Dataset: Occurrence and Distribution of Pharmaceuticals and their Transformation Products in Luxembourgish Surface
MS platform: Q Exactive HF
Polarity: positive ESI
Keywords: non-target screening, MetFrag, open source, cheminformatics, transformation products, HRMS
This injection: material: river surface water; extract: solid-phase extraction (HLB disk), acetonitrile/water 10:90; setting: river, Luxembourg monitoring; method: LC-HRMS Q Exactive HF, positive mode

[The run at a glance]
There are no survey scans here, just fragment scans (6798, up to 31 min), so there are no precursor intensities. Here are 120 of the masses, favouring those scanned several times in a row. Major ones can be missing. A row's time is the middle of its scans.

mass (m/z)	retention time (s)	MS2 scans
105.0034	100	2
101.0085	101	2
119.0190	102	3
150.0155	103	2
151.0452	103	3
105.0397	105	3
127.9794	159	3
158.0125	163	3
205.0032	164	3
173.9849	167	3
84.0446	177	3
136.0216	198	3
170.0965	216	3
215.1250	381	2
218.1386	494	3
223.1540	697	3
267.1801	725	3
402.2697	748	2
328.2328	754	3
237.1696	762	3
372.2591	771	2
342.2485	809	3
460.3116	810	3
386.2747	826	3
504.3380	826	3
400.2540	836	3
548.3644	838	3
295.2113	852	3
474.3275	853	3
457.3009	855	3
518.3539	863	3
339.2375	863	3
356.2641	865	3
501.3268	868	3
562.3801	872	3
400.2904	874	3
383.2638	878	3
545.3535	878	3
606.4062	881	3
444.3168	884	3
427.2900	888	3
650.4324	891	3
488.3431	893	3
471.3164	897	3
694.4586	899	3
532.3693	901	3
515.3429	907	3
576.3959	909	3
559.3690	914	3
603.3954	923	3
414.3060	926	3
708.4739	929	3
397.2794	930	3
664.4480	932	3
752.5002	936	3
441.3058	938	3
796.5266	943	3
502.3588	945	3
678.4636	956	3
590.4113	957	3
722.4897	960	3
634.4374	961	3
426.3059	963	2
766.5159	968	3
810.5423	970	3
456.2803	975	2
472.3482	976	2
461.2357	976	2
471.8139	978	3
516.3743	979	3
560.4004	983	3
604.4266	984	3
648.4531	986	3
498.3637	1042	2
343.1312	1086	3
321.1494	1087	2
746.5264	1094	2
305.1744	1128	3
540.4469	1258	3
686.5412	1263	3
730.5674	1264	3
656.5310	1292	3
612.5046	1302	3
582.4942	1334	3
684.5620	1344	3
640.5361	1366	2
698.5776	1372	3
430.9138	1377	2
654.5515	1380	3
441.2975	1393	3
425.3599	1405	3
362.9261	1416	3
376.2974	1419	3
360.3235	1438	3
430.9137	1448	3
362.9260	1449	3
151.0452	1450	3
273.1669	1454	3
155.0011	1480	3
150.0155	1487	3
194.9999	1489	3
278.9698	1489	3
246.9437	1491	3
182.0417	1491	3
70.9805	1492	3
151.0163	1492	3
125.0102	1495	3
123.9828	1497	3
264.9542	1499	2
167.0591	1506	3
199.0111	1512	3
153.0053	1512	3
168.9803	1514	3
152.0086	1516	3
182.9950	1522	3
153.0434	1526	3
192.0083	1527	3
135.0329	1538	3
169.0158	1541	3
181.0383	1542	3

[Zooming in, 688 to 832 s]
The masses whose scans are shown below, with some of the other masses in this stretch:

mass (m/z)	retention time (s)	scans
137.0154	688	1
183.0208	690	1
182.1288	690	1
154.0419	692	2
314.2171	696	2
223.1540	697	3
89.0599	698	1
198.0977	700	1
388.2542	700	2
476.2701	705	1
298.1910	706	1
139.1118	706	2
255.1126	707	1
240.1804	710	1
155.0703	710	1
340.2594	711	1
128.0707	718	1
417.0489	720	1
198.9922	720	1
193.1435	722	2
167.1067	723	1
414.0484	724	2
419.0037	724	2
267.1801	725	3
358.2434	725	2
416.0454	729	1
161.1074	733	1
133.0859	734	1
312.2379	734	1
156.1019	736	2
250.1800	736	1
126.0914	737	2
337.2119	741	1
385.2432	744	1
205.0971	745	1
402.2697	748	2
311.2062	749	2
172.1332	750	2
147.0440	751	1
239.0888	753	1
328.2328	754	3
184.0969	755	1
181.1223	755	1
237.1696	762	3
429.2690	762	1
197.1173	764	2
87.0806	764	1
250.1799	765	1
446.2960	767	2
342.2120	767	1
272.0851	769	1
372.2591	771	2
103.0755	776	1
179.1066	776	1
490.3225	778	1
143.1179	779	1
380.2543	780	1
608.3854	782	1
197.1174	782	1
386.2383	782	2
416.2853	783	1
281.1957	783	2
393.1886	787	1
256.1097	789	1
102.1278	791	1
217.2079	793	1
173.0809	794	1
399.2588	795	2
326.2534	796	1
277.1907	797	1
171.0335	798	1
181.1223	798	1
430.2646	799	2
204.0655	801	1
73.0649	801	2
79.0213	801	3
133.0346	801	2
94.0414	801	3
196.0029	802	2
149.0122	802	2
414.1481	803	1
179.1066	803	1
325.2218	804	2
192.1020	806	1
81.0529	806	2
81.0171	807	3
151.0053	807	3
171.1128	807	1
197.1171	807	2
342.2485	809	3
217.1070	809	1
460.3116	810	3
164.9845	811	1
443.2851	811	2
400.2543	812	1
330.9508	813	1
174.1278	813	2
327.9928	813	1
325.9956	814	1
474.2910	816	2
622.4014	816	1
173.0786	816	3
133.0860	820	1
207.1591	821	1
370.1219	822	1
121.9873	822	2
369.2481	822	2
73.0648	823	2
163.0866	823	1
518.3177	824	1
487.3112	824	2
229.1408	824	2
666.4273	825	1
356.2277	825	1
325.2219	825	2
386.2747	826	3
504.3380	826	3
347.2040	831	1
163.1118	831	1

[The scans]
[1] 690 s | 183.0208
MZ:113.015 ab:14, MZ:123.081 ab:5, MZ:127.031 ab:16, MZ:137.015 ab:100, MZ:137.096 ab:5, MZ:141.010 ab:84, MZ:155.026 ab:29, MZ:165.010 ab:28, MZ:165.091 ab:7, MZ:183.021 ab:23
Assigned product ions: 165.010 C9H6ClO+, 155.026 C8H8ClO+, 141.010 C7H6ClO+, 137.015 C8H6Cl+, 127.031 C7H8Cl+, 113.015 C6H6Cl+. C9H8ClO2+; most likely C9H7ClO2 as [M+H]+. No structure assigned.

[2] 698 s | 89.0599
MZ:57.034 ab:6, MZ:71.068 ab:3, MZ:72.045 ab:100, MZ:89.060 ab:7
Tentative composition C4H9O2+. Much of the strong signal is not assigned to this ion.

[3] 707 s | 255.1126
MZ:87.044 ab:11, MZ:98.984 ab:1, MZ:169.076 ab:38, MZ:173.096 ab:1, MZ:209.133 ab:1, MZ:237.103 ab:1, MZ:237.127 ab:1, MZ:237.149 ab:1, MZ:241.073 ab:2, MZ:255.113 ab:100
Fragments: 169.076 C11H9N2+, 87.044 C4H7O2+. Tentative composition C15H15N2O2+.

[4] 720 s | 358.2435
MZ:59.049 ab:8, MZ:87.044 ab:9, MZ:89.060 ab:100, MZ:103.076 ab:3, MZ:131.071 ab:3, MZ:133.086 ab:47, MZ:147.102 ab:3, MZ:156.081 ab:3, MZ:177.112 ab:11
Fragment formulas: 177.112 C8H17O4+, 133.086 C6H13O3+, 89.060 C4H9O2+, 87.044 C4H7O2+. C15H36NO8+; most likely C15H32O8 as [M+NH4]+. No structure assigned. Class: Organooxygen compounds.

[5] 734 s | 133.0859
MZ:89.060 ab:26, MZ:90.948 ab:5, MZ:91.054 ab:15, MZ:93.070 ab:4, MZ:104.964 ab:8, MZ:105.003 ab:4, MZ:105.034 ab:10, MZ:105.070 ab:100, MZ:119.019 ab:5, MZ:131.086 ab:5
Tentative composition C6H13O3+. Another ion of the same compound would help confirm this.

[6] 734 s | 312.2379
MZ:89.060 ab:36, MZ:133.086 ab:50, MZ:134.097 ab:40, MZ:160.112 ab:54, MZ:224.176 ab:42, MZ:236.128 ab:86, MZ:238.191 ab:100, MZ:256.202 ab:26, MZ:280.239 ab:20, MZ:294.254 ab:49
Low-mass fragments fit 89.060 C4H9O2+. Possible markers: 89.060 (polyethylene glycol unit).

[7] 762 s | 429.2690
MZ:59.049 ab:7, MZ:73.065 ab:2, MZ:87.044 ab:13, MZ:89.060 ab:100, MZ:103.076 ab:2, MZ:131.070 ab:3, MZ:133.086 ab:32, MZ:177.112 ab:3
C19H41O10+; most likely C19H40O10 as [M+H]+. No structure assigned.
Possible structures for C19H40O10 [M+H]+ (probability): CC(O)COCCOCCOCCOCCOCCOCCOCCOCCO: 0.13 | CC(CO)OCCOCCOCCOCCOCCOCCOCCOCCO (in silico): 0.06 | OCCCOCCOCCOCCOCCOCCOCCOCCOCCO (in silico): 0.04 | nonaethylene glycol monomethyl ether, COCCOCCOCCOCCOCCOCCOCCOCCOCCO: 0.04 | not listed: 0.73

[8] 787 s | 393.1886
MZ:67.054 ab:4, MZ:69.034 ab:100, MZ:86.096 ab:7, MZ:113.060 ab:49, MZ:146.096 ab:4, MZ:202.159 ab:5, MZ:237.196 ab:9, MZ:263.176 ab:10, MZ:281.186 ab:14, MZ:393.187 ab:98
Low-mass fragments fit 86.096 C5H12N+, 69.034 C4H5O+.

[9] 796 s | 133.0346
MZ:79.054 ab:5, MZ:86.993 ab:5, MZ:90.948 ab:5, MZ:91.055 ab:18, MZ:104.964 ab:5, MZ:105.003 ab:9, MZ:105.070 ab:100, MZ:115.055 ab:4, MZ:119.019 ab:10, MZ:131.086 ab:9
No annotation.

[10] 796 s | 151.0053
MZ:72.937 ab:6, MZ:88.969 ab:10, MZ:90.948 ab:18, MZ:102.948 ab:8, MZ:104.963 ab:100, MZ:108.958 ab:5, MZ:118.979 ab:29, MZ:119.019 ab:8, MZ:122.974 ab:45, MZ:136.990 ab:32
Likely inorganic or metal-containing ion.

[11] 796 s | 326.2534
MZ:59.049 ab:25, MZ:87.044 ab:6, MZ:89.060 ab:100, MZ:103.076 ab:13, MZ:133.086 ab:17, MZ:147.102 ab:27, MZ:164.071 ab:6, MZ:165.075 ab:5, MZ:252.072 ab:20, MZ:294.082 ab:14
Tentative composition C15H36NO6+. This spectrum alone may not be enough to confirm it.

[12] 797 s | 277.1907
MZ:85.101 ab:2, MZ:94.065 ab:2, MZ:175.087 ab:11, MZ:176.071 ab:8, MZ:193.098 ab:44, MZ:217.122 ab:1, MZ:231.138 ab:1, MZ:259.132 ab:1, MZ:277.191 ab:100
Assigned product ions: 193.098 C10H13N2O2+, 176.071 C10H10NO2+, 175.087 C10H11N2O+, 85.101 C6H13+. C16H25N2O2+; most likely C16H24N2O2 as [M+H]+. No structure assigned.

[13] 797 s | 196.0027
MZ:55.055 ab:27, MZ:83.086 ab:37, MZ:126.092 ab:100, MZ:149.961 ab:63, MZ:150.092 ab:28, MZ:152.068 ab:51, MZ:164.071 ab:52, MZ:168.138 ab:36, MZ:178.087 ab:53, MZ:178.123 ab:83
Likely iron adduct ion: FeC4H12O5+. This scan alone may not settle the call.

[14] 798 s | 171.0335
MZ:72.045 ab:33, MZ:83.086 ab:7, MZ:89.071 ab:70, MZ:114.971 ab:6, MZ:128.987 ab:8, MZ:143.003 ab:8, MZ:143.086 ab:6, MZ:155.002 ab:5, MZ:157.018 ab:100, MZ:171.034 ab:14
Likely calcium adduct ion: CaC7H10NNa+.

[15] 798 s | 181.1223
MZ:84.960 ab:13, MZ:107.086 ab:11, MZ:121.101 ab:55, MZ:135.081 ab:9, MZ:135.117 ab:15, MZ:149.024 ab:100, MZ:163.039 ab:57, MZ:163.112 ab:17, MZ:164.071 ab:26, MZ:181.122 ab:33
Mass differences fit H2O to 163.112, CH2O2 to 135.117, C2H4O2 to 121.101. C11H17O2+; most likely C11H16O2 as [M+H]+. No structure assigned. Much of the strong signal is not assigned to this ion.

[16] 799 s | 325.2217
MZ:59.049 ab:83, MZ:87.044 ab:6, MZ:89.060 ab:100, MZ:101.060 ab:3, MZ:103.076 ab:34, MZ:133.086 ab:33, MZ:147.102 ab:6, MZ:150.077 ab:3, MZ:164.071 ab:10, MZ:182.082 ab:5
C15H33O7+; most likely C15H32O7 as [M+H]+. No structure assigned. Class: Organooxygen compounds. This scan alone may not settle the call.
Possible structures for C15H32O7 [M+H]+ (probability): OCCCOCCCOCCCOCCOCCOCCO (in silico): 0.05 | CCOCCOCCOCCOCCOCCOCCOC: 0.04 | COCCOCCCOCCOCCOCCOCCOC (in silico): 0.03 | not listed: 0.88

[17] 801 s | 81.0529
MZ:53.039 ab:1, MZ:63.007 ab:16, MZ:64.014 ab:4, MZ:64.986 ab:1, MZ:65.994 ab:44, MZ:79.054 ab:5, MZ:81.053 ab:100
Tentative composition C5H6N+. The selected precursor is its M+1 isotope peak.

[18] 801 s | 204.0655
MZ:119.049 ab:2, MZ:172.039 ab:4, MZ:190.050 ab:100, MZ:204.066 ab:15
C11H10NO3+; most likely C11H9NO3 as [M+H]+. No structure assigned.

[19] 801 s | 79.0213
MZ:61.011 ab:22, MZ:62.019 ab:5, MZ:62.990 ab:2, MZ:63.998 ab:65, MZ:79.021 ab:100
Mass differences fit H2O to 61.011. [M+H]+ of C2H6OS: Dimethyl sulfoxide, C[S+](C)[O-].
Possible structures for C2H6OS [M+H]+ (probability): Dimethyl sulfoxide, C[S+](C)[O-]: 0.90 | not listed: 0.10

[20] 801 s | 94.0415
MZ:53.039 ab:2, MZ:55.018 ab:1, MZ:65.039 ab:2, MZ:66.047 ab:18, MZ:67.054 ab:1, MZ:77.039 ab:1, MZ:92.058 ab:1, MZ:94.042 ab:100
Mass differences fit CO to 66.047. Low-mass fragments fit 65.039 C5H5+, 53.039 C4H5+.

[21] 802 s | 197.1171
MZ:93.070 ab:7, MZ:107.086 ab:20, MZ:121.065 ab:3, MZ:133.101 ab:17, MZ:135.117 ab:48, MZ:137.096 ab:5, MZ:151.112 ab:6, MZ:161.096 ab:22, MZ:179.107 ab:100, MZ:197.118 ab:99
Neutral formula C11H16O3 ([M+H]+); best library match Loliolide, SMILES CC1(C)CC(O)CC2(C)OC(=O)C=C12.

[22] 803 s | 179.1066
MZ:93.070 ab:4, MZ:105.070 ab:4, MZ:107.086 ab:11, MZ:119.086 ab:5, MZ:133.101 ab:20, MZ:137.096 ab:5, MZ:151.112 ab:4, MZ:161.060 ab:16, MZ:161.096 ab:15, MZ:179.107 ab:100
Comes out with scan 21, and the two masses fit one molecule, C11H16O3, as [M+H]+ there and [M+H-H2O]+ here. The ion is then C11H15O2+.
Possible structures (probability): Loliolide, CC1(C)CC(O)CC2(C)OC(=O)C=C12 as [M+H-H2O]+: 0.19 | 4a,7-dimethyl-6,8a-dihydro-5H-chromen-2-one, CC1=CC2OC(=O)C=CC2(C)CC1 as [M+H]+: 0.04 | not listed: 0.77

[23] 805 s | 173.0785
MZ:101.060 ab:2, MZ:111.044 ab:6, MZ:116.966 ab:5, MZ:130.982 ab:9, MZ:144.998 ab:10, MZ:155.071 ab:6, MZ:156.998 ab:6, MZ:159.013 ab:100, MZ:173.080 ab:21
Tentative composition C6H14NaO4+. Another ion of the same compound would help confirm this. Much of the strong signal is not assigned to this ion.

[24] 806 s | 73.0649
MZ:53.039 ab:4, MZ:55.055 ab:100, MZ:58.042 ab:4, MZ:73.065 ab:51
Mass differences fit H2O to 55.055. C4H9O+; most likely C4H8O as [M+H]+. No structure assigned. Class: Organooxygen compounds.
Possible structures for C4H8O [M+H]+ (probability): Butanone, CCC(C)=O: 0.47 | 2-methylpropanal, CC(C)C=O: 0.11 | not listed: 0.42

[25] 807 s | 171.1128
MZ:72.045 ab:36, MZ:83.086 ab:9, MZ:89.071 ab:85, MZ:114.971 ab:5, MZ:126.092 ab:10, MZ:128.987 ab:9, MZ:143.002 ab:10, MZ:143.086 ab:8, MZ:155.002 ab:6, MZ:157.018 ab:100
Tentative composition C8H15N2O2+.

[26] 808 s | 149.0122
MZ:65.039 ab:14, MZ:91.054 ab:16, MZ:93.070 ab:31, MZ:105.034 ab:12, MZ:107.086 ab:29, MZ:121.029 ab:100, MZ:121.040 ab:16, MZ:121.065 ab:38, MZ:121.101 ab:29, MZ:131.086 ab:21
No annotation.

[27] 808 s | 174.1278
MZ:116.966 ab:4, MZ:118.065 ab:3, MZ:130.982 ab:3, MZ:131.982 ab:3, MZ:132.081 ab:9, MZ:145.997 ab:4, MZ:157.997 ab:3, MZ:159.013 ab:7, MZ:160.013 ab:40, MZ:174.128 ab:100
Mass differences fit C3H6 to 132.081. The ion is C12H16N+. This scan alone may not settle the call.

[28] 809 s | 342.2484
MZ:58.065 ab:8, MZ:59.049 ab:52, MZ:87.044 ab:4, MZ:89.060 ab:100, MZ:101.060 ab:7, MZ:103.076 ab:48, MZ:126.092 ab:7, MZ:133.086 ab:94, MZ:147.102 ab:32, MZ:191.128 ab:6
C15H36NO7+; most likely C15H32O7 as [M+NH4]+. No structure assigned. Class: Organooxygen compounds.
Possible structures for C15H32O7 [M+NH4]+ (probability): CC(CO)OCC(C)OCC(C)OCCOCCOCCO (in silico): 0.06 | CC(O)COC(C)COC(C)COCCOCCOCCO (in silico): 0.06 | CCOCCOCCOCCOCCOCCOCCOC: 0.06 | not listed: 0.82

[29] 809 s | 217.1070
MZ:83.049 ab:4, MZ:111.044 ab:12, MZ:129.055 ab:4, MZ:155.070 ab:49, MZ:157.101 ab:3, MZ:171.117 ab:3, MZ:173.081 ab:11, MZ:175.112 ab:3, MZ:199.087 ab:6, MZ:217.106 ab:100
Ranked ion formulas (unconfirmed): C10H17O5+ 0.87. The first would be C10H16O5 as [M+H]+. If C10H17O5+: fragments: 173.081 C8H13O4+, 155.070 C8H11O3+, 129.055 C6H9O3+, 111.044 C6H7O2+, 83.049 C5H7O+.

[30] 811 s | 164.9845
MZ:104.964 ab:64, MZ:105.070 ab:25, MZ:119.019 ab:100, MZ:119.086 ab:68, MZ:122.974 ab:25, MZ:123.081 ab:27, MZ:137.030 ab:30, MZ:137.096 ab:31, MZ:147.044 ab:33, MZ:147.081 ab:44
Likely iron adduct ion: FeC3H9O4+. This scan alone may not settle the call.

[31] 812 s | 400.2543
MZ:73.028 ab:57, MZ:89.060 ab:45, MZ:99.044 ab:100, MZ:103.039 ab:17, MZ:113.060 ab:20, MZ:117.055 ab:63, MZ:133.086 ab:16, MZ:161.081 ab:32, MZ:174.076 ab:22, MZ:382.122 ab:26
Tentative composition C17H38NO9+.

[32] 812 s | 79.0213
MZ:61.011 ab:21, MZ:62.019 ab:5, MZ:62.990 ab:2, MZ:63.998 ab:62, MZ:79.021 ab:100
Mass differences fit H2O to 61.011. [M+H]+ of C2H6OS: Dimethyl sulfoxide, C[S+](C)[O-].
Possible structures for C2H6OS [M+H]+ (probability): Dimethyl sulfoxide, C[S+](C)[O-]: 0.90 | not listed: 0.10

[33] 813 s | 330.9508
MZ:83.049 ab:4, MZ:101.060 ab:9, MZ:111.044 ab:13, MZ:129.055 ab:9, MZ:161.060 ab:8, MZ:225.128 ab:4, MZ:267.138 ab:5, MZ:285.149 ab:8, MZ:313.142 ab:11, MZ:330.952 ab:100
The ion is C8H11Cl3NaO6+. Another ion of the same compound would help confirm this.

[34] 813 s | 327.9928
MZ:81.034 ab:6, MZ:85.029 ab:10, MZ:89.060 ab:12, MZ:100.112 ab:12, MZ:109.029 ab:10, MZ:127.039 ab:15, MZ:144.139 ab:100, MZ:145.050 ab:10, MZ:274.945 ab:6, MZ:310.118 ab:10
Low-mass fragments fit 127.039 C6H7O3+, 100.112 C6H14N+, 89.060 C4H9O2+, 85.029 C4H5O2+, 81.034 C5H5O+.

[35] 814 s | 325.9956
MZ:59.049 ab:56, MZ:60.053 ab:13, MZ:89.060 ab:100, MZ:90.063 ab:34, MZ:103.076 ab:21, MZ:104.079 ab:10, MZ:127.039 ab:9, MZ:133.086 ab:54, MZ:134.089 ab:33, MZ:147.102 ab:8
C8H15Cl3NO6+; most likely C8H11Cl3O6 as [M+NH4]+. No structure assigned.
Possible structures for C8H11Cl3O6 [M+NH4]+ (probability): Chloralose, OCC(O)C1OC2OC(C(Cl)(Cl)Cl)OC2C1O: 0.36 | OC1OC(COC(Cl)=C(Cl)Cl)C(O)C(O)C1O (in silico): 0.04 | not listed: 0.60

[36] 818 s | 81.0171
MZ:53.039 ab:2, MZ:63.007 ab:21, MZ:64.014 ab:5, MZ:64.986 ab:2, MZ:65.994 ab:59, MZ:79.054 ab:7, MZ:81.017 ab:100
Mass differences fit H2O to 63.007.

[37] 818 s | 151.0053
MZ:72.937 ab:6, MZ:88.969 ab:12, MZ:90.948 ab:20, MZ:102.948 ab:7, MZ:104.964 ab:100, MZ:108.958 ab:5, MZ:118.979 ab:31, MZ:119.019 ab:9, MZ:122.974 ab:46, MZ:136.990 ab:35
Likely inorganic or metal-containing ion.

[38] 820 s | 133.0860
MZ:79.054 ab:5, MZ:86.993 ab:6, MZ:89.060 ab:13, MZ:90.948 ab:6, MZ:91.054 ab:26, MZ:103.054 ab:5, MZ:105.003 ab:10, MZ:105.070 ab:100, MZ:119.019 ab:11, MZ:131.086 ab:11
Tentative composition C6H13O3+. Another ion of the same compound would help confirm this.

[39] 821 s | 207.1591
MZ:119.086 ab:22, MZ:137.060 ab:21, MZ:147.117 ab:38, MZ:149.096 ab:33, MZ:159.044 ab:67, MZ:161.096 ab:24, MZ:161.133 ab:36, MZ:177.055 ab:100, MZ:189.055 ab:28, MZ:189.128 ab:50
Tentative composition C10H23O4+. This scan alone may not settle the call.

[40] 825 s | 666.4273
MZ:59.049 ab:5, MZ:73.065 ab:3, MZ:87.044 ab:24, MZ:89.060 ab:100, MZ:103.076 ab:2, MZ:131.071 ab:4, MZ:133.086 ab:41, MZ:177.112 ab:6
C29H64NO15+; most likely C29H60O15 as [M+NH4]+. No structure assigned. Class: Organooxygen compounds.
Possible structures for C29H60O15 [M+NH4]+ (probability): COCCOCCOCCOCCOCCOCCOCCOCCOCCOCCOCCOCCOCCOCCO: 0.16 | OCCOCCOCCOCCOCCOCCOCCCOCCOCCOCCOCCOCCOCCOCCO (in silico): 0.06 | not listed: 0.78

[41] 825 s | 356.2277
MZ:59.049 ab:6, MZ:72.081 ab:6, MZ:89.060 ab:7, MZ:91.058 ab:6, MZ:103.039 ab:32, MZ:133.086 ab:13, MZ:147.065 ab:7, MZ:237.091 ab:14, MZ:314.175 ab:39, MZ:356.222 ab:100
Low-mass fragments fit 103.039 C4H7O3+, 89.060 C4H9O2+, 72.081 C4H10N+, 59.049 C3H7O+. Possible markers: 89.060 (polyethylene glycol unit).

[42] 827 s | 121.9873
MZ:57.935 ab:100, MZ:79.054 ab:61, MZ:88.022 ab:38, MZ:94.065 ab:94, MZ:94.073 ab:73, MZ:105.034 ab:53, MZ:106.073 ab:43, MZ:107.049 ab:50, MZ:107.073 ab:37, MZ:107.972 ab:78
Unknown.

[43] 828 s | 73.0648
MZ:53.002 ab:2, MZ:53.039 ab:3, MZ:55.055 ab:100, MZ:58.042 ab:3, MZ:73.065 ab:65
Mass differences fit H2O to 55.055. C4H9O+; most likely C4H8O as [M+H]+. No structure assigned. Class: Organooxygen compounds.
Possible structures for C4H8O [M+H]+ (probability): Butanone, CCC(C)=O: 0.47 | 2-methylpropanal, CC(C)C=O: 0.11 | not listed: 0.42

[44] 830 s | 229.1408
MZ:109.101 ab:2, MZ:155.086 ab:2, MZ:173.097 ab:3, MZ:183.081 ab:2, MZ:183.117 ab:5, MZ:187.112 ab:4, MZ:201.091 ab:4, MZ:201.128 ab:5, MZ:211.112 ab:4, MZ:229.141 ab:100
Tentative composition C10H22NaO4+. Another ion of the same compound would help confirm this.

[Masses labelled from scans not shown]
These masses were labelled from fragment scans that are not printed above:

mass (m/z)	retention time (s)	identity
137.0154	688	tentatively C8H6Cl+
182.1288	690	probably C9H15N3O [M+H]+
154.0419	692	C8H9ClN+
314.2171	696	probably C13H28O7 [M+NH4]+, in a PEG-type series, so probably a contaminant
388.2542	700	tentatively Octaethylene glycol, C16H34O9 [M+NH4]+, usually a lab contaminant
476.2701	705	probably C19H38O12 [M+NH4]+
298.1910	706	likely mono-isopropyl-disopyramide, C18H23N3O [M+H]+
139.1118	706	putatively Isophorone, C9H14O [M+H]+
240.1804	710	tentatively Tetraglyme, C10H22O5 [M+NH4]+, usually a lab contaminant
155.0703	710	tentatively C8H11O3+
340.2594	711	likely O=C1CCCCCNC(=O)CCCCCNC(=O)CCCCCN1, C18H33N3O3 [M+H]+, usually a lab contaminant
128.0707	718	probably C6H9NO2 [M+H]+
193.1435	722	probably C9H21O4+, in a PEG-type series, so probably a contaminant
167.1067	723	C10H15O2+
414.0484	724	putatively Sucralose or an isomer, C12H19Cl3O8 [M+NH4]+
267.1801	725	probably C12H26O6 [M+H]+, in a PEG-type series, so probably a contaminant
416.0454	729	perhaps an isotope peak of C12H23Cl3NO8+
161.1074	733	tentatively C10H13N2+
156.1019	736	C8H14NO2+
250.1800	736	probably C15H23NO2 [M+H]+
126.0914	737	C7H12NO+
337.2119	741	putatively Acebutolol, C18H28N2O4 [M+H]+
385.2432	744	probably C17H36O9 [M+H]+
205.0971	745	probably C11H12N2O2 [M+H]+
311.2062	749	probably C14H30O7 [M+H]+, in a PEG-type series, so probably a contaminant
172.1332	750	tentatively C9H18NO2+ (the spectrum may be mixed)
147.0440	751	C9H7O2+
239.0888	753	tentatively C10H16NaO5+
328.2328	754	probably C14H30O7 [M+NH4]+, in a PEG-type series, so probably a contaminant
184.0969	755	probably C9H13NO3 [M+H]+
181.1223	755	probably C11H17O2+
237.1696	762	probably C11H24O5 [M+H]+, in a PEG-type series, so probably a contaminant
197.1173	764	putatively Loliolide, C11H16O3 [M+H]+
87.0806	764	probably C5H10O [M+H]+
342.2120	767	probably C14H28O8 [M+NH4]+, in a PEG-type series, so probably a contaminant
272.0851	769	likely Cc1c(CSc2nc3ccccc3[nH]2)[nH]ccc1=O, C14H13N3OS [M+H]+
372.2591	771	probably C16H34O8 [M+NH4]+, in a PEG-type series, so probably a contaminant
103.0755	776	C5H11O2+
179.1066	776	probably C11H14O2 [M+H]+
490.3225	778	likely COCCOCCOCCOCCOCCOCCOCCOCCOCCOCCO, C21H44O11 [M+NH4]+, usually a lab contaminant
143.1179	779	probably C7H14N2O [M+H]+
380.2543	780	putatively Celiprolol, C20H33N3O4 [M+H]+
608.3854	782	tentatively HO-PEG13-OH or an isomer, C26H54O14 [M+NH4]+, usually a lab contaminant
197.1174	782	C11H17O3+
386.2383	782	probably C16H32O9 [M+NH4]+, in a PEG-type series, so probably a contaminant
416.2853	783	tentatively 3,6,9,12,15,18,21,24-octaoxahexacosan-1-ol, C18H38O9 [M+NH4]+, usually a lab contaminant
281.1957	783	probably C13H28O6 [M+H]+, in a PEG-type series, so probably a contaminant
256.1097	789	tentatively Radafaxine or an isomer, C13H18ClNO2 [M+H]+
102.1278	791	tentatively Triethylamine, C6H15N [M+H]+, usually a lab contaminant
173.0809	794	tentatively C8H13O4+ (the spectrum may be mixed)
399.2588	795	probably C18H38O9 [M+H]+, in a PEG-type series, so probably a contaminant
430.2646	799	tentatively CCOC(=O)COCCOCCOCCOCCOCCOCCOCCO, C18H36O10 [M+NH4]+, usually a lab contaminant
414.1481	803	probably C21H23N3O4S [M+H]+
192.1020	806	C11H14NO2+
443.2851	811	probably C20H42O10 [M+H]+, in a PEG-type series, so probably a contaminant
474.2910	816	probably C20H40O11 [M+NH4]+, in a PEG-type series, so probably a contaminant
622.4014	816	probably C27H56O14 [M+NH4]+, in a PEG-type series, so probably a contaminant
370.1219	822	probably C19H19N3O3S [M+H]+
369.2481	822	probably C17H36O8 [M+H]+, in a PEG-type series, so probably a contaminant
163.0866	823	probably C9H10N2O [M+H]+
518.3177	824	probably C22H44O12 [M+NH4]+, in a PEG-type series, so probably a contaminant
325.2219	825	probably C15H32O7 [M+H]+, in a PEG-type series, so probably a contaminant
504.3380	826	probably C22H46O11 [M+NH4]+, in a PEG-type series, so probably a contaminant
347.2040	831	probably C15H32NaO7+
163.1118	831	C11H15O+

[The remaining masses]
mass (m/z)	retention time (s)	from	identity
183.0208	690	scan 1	probably C9H7ClO2 [M+H]+
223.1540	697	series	likely a PEG-type polymer or detergent, one of a series 44.026 Da apart in neutral mass
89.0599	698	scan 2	tentatively C4H9O2+ (the spectrum may be mixed)
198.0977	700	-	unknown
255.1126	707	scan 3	tentatively C15H15N2O2+
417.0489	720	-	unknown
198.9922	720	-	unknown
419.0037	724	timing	probably [M+Na]+ of the molecule that gives 414.0484 (putatively Sucralose or an isomer)
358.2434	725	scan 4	probably C15H32O8 [M+NH4]+, in a PEG-type series, so probably a contaminant
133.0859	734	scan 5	tentatively C6H13O3+
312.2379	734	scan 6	unknown
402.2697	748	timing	probably [M+NH4]+ of the molecule that gives 385.2432 (C17H36O9)
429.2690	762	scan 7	probably C19H40O10 [M+H]+
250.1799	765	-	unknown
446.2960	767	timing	probably [M+NH4]+ of the molecule that gives 429.2690 (C19H40O10)
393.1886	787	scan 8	unknown
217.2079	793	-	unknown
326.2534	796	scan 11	tentatively C15H36NO6+
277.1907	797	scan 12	probably C16H24N2O2 [M+H]+
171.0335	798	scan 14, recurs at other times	probably a calcium adduct ion (perhaps background, or a peak's tail)
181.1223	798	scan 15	probably C11H16O2 [M+H]+ (the spectrum may be mixed)
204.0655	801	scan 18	probably C11H9NO3 [M+H]+
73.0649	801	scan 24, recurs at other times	probably C4H8O [M+H]+ (perhaps background, or a peak's tail)
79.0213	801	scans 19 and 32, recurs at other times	Dimethyl sulfoxide, C2H6OS [M+H]+, usually a lab contaminant (perhaps background, or a peak's tail)
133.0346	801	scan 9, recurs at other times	unknown (perhaps background, or a peak's tail)
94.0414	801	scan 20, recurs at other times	unknown (perhaps background, or a peak's tail)
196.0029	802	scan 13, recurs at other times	probably an iron adduct ion (perhaps background, or a peak's tail)
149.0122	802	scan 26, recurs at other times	unknown (perhaps background, or a peak's tail)
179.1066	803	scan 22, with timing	probably [M+H-H2O]+ of the molecule that gives 197.1171 (putatively Loliolide)
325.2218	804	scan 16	probably C15H32O7 [M+H]+, in a PEG-type series, so probably a contaminant
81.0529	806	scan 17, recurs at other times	perhaps an isotope peak of C5H6N+ (perhaps background, or a peak's tail)
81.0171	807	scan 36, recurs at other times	unknown (perhaps background, or a peak's tail)
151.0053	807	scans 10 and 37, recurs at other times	probably an inorganic or metal-containing ion (perhaps background, or a peak's tail)
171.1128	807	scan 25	tentatively C8H15N2O2+
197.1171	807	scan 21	putatively Loliolide, C11H16O3 [M+H]+
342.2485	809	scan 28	probably C15H32O7 [M+NH4]+, in a PEG-type series, so probably a contaminant
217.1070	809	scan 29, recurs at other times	unknown (perhaps background, or a peak's tail)
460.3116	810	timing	probably [M+NH4]+ of the molecule that gives 443.2851 (C20H42O10), in a PEG-type series, so probably a contaminant
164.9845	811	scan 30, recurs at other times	probably an iron adduct ion (perhaps background, or a peak's tail)
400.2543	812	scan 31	tentatively C17H38NO9+, in a PEG-type series, so probably a contaminant
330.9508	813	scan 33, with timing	probably [M+Na]+ of the molecule that gives 325.9956 (C8H11Cl3O6)
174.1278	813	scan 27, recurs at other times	probably C12H16N+ (perhaps background, or a peak's tail)
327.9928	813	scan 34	unknown
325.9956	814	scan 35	probably C8H11Cl3O6 [M+NH4]+
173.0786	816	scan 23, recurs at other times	tentatively C6H14NaO4+ (the spectrum may be mixed) (perhaps background, or a peak's tail)
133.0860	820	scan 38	tentatively C6H13O3+
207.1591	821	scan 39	tentatively C10H23O4+, in a PEG-type series, so probably a contaminant
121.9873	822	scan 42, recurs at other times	unknown (perhaps background, or a peak's tail)
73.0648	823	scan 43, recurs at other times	probably C4H8O [M+H]+ (perhaps background, or a peak's tail)
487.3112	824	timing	probably [M+H]+ of the molecule that gives 504.3380 (C22H46O11), in a PEG-type series, so probably a contaminant
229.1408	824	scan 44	tentatively C10H22NaO4+
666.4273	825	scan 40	probably C29H60O15 [M+NH4]+, in a PEG-type series, so probably a contaminant
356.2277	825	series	likely a PEG-type polymer or detergent, one of a series 44.026 Da apart in neutral mass
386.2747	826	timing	probably [M+NH4]+ of the molecule that gives 369.2481 (C17H36O8), in a PEG-type series, so probably a contaminant

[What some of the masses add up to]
- At 724 s, 2 masses probably come from one molecule, putatively Sucralose or an isomer (C12H19Cl3O8): 414.0484 [M+NH4]+ and 419.0037 [M+Na]+.
- At 744 s, 2 masses probably come from one molecule, C17H36O9: 385.2432 [M+H]+ and 402.2697 [M+NH4]+.
- At 762 s, 2 masses probably come from one molecule, C19H40O10: 429.2690 [M+H]+ and 446.2960 [M+NH4]+.
- At 807 s, 2 masses probably come from one molecule, putatively Loliolide (C11H16O3): 197.1171 [M+H]+ and 179.1066 [M+H-H2O]+.
- At 811 s, 2 masses probably come from one molecule, C20H42O10, in a PEG-type series, so probably a contaminant: 443.2851 [M+H]+ and 460.3116 [M+NH4]+.
- At 814 s, 2 masses probably come from one molecule, C8H11Cl3O6: 325.9956 [M+NH4]+ and 330.9508 [M+Na]+.
- At 822 s, 2 masses probably come from one molecule, C17H36O8, in a PEG-type series, so probably a contaminant: 369.2481 [M+H]+ and 386.2747 [M+NH4]+.
- At 826 s, 2 masses probably come from one molecule, C22H46O11, in a PEG-type series, so probably a contaminant: 504.3380 [M+NH4]+ and 487.3112 [M+H]+.